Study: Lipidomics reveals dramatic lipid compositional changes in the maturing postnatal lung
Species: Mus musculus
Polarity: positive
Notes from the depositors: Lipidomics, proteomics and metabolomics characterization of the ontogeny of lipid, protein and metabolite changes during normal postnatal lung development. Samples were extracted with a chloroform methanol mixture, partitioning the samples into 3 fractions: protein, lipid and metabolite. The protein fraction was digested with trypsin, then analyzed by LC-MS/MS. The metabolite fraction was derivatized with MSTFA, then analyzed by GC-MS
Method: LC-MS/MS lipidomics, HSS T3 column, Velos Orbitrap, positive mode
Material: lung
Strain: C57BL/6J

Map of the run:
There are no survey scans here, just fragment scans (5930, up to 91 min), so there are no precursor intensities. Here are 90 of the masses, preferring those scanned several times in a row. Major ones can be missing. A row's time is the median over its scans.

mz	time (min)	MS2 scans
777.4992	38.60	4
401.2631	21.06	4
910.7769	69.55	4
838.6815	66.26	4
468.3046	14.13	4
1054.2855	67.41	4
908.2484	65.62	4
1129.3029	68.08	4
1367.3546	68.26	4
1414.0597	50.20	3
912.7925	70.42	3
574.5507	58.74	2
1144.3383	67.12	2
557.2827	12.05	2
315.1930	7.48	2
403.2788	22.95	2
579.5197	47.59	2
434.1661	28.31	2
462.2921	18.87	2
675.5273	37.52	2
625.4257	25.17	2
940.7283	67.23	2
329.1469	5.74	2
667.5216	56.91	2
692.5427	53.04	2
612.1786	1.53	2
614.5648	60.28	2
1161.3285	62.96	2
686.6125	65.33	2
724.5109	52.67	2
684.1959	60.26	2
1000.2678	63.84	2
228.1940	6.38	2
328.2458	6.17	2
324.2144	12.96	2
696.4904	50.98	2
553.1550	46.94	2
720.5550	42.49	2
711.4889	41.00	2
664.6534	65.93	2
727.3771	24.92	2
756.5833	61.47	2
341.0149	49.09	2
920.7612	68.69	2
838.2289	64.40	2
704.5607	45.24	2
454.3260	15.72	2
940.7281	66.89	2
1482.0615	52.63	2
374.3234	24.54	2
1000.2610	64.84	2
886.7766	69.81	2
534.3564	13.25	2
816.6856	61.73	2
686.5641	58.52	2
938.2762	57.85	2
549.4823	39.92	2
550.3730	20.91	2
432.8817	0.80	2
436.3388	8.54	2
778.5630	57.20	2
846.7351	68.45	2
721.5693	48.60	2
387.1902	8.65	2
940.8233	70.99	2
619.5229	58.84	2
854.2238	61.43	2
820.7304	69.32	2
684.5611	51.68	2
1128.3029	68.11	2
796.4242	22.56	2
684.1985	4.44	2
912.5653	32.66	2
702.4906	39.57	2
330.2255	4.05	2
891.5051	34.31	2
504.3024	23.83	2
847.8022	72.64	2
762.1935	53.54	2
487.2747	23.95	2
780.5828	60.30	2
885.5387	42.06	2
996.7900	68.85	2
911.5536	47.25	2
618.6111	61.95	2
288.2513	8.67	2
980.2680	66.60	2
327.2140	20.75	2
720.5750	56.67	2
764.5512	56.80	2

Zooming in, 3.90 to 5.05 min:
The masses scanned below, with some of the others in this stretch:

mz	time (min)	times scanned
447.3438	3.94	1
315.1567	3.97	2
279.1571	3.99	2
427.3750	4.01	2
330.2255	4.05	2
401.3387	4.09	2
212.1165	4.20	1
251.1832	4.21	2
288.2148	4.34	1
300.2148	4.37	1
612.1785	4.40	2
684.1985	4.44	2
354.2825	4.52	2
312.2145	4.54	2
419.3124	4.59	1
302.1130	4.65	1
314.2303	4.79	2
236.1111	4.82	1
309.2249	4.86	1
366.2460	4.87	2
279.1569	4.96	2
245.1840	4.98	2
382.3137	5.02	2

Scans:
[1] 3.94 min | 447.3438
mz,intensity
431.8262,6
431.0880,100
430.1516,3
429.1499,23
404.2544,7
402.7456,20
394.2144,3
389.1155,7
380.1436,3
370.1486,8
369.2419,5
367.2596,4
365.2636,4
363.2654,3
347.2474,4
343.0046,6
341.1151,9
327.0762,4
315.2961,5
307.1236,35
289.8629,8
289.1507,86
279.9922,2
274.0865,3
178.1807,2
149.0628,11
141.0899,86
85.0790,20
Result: Tentative composition C28H47O4+. Some main peaks are unassigned, so the spectrum may be mixed.

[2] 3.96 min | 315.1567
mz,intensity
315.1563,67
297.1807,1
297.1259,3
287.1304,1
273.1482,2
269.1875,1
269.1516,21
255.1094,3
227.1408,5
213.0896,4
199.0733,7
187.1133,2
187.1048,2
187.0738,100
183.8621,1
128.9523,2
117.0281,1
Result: [M+H]+ of C19H22O4; best candidate, uncertain: CC(=O)c1ccc2c(c1)C(=O)CC1C(C)(C(=O)O)CCCC21C. Class: Prenol lipids.
Ranked candidates for C19H22O4 [M+H]+:
CC(=O)c1ccc2c(c1)C(=O)CC1C(C)(C(=O)O)CCCC21C, p=0.55
none of these, p=0.45
Annotated peaks:
187.0738 = C12H11O2+
199.0733 = C13H11O2+
213.0896 = C14H13O2+
227.1408 = C16H19O+ loss of C3H4O3
269.1516 = C18H21O2+ loss of CH2O2
315.1563 = C19H23O4+ (precursor)

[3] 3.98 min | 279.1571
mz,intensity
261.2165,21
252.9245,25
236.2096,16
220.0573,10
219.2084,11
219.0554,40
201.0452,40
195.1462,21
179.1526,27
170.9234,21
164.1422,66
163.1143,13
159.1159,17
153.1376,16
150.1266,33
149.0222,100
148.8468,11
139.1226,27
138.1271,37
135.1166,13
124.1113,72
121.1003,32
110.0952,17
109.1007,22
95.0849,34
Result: Tentative composition C16H23O4+. This scan alone may not settle the call.

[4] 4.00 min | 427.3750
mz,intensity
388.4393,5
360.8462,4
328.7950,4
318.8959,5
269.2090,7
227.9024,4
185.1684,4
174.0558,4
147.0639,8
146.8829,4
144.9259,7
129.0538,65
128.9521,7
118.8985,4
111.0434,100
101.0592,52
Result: C26H51O4+; most likely C26H50O4 as [M+H]+. No structure assigned. Class: Fatty Acyls.
Ranked candidates for C26H50O4 [M+H]+:
bis(8-methylnonyl) hexanedioate, CC(C)CCCCCCCOC(=O)CCCCC(=O)OCCCCCCCC(C)C, p=0.21
didecyl hexanedioate, CCCCCCCCCCOC(=O)CCCCC(=O)OCCCCCCCCCC, p=0.08
bis(5-methyl-2-propan-2-ylhexyl) hexanedioate, CC(C)CCC(COC(=O)CCCCC(=O)OCC(CCC(C)C)C(C)C)C(C)C, p=0.03
none of these, p=0.68
Annotated peaks:
101.0592 = C5H9O2+
111.0434 = C6H7O2+
129.0538 = C6H9O3+
147.0639 = C6H11O4+
269.2090 = C16H29O3+

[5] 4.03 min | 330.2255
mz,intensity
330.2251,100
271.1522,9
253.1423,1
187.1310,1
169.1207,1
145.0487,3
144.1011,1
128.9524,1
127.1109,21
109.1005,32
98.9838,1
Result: Ion formula C17H32NO5+; adduct and structure open.
Annotated peaks:
109.1005 = C8H13+
127.1109 = C8H15O+
144.1011 = C7H14NO2+
145.0487 = C6H9O4+
271.1522 = C14H23O5+ loss of C3H9N
330.2251 = C17H32NO5+ (precursor)

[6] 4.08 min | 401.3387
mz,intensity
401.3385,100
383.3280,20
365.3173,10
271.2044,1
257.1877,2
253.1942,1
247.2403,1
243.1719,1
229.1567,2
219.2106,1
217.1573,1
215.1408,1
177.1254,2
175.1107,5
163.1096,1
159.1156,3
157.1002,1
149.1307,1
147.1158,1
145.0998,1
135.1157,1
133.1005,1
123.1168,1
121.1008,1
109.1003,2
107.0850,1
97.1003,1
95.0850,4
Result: Ion formula C27H45O2+; adduct and structure open. Class: Steroids and steroid derivatives.
Annotated peaks:
95.0850 = C7H11+
97.1003 = C7H13+
107.0850 = C8H11+
109.1003 = C8H13+
121.1008 = C9H13+
123.1168 = C9H15+
133.1005 = C10H13+
135.1157 = C10H15+
145.0998 = C11H13+
147.1158 = C11H15+
149.1307 = C11H17+
157.1002 = C12H13+
159.1156 = C12H15+
163.1096 = C11H15O+
175.1107 = C12H15O+
177.1254 = C12H17O+
215.1408 = C15H19O+
217.1573 = C15H21O+
229.1567 = C16H21O+
243.1719 = C17H23O+
247.2403 = C18H31+
257.1877 = C18H25O+
271.2044 = C19H27O+
365.3173 = C27H41+ loss of 2 H2O
383.3280 = C27H43O+ loss of H2O
401.3385 = C27H45O2+ (precursor)

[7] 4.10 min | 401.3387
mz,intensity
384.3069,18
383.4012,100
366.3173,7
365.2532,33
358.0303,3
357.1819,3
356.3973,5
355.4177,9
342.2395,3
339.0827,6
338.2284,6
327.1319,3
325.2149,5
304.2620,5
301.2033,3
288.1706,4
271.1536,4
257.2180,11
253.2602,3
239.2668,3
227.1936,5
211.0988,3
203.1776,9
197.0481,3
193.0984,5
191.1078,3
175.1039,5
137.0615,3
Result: Ion formula C27H45O2+; adduct and structure open. This scan alone may not settle the call. Some main peaks are unassigned, so the spectrum may be mixed.

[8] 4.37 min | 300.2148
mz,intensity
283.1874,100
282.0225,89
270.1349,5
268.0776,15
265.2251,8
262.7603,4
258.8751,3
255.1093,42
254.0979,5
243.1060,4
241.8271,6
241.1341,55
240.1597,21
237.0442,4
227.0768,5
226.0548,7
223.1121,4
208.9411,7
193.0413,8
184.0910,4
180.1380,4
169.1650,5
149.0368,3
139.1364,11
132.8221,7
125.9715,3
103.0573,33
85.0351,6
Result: Tentative composition C16H30NO4+. Some main peaks are unassigned, so the spectrum may be mixed.

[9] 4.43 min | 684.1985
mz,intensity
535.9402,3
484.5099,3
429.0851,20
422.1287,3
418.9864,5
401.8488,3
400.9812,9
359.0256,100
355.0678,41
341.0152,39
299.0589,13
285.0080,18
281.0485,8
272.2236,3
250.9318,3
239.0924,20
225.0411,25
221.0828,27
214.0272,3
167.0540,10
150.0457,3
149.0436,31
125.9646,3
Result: Likely siloxane background ion.

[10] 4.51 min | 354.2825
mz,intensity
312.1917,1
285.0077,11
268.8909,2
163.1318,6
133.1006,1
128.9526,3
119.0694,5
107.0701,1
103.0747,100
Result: Tentative composition C17H40NO6+. Class: Organooxygen compounds.
Ranked candidates for C17H36O6 [M+NH4]+:
CCCCOCCOCCOCOCCOCCOCCCC, p=0.31
none of these, p=0.69
Annotated peaks:
103.0747 = C5H11O2+
119.0694 = C5H11O3+
163.1318 = C8H19O3+

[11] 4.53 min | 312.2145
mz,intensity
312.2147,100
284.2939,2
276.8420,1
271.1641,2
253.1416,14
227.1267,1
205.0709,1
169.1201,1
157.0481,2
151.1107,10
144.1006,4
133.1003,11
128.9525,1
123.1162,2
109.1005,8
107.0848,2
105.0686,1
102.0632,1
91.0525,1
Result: Ion formula C17H30NO4+; adduct and structure open. Class: Fatty Acyls.
Annotated peaks:
105.0686 = C8H9+
107.0848 = C8H11+
109.1005 = C8H13+
123.1162 = C9H15+
133.1003 = C10H13+
144.1006 = C7H14NO2+
151.1107 = C10H15O+
157.0481 = C7H9O4+
227.1267 = C12H19O4+ loss of C5H11N
253.1416 = C14H21O4+ loss of C3H9N
312.2147 = C17H30NO4+ (precursor)

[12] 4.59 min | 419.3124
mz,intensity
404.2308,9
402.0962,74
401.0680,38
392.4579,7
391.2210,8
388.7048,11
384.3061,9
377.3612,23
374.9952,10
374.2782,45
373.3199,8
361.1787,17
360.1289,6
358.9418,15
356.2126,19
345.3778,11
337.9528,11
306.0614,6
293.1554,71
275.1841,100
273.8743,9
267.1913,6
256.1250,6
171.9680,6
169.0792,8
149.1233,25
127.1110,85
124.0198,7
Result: Tentative composition C26H43O4+. Some main peaks are unassigned, so the spectrum may be mixed.

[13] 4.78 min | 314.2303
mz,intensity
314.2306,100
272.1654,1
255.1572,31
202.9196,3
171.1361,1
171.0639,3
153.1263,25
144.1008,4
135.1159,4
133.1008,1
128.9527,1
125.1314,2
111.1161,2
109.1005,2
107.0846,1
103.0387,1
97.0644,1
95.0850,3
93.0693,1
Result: Ion formula C17H32NO4+; adduct and structure open. Class: Fatty Acyls.
Annotated peaks:
95.0850 = C7H11+
109.1005 = C8H13+
111.1161 = C8H15+
125.1314 = C9H17+
135.1159 = C10H15+
144.1008 = C7H14NO2+
153.1263 = C10H17O+
171.0639 = C8H11O4+
255.1572 = C14H23O4+ loss of C3H9N
314.2306 = C17H32NO4+ (precursor)

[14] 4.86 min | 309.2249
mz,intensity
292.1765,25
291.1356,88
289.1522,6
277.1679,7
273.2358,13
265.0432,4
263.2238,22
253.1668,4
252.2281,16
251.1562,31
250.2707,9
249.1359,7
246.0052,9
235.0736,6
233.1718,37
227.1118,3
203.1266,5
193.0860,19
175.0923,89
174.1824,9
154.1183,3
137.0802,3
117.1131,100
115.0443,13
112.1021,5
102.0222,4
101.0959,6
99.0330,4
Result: Low-mass fragments fit 117.1131 C4H13N4+, 101.0959 C6H13O+. No confident formula. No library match.

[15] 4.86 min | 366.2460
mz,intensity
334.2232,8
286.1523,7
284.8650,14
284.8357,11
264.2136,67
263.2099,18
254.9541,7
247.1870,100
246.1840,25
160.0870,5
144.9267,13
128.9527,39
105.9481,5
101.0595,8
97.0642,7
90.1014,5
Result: Low-mass fragments fit 101.0595 C5H9O2+, 97.0642 C6H9O+, 90.1014 C3H12N3+. No confident formula. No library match.

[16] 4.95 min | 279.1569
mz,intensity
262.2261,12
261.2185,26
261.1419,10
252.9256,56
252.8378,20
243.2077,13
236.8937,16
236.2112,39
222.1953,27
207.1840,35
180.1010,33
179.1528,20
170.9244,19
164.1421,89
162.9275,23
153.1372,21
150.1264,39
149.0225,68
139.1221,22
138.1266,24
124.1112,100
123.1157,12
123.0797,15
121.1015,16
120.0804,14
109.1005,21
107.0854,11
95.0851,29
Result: Low-mass fragments fit 153.1372 C9H17N2+, 150.1264 C10H16N+, 139.1221 C8H15N2+, 138.1266 C9H16N+, 124.1112 C8H14N+, 123.1157 C9H15+, 123.0797 C8H11O+, 120.0804 C8H10N+, 109.1005 C8H13+, 107.0854 C8H11+, 95.0851 C7H11+. No confident formula. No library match.

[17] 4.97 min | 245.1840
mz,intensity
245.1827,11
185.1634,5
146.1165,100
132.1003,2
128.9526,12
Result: C12H25N2O3+; most likely C12H24N2O3 as [M+H]+. No structure assigned. Class: Carboxylic acids and derivatives.
Annotated peaks:
146.1165 = C7H16NO2+ loss of C5H9NO
185.1634 = C10H21N2O+ loss of C2H4O2
245.1827 = C12H25N2O3+ (precursor)

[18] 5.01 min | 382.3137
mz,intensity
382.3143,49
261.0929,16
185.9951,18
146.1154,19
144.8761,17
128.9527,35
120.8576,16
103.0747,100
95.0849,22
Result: Low-mass fragments fit 103.0747 C5H11O2+, 95.0849 C7H11+. No confident formula. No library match.

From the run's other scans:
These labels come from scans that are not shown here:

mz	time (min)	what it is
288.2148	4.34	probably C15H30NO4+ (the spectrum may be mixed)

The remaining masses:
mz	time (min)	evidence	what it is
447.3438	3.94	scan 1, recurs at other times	tentatively C28H47O4+ (the spectrum may be mixed) (perhaps background, or a peak's tail)
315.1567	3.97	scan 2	tentatively CC(=O)c1ccc2c(c1)C(=O)CC1C(C)(C(=O)O)CCCC21C, C19H22O4 [M+H]+
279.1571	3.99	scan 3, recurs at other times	tentatively C16H23O4+ (perhaps background, or a peak's tail)
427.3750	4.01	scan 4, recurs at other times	probably C26H50O4 [M+H]+ (perhaps background, or a peak's tail)
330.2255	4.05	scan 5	C17H32NO5+
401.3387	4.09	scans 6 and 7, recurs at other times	C27H45O2+ (perhaps background, or a peak's tail)
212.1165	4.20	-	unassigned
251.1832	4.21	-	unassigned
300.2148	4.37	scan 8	tentatively C16H30NO4+ (the spectrum may be mixed)
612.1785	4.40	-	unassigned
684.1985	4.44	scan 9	probably a siloxane background ion
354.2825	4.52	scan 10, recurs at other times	tentatively C17H40NO6+ (perhaps background, or a peak's tail)
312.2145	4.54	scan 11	C17H30NO4+
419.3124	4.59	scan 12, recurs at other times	tentatively C26H43O4+ (the spectrum may be mixed) (perhaps background, or a peak's tail)
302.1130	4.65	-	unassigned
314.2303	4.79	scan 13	C17H32NO4+
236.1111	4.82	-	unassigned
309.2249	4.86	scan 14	unassigned
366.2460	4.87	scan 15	unassigned
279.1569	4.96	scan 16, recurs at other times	unassigned (perhaps background, or a peak's tail)
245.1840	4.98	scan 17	probably C12H24N2O3 [M+H]+
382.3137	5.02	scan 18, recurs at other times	unassigned (perhaps background, or a peak's tail)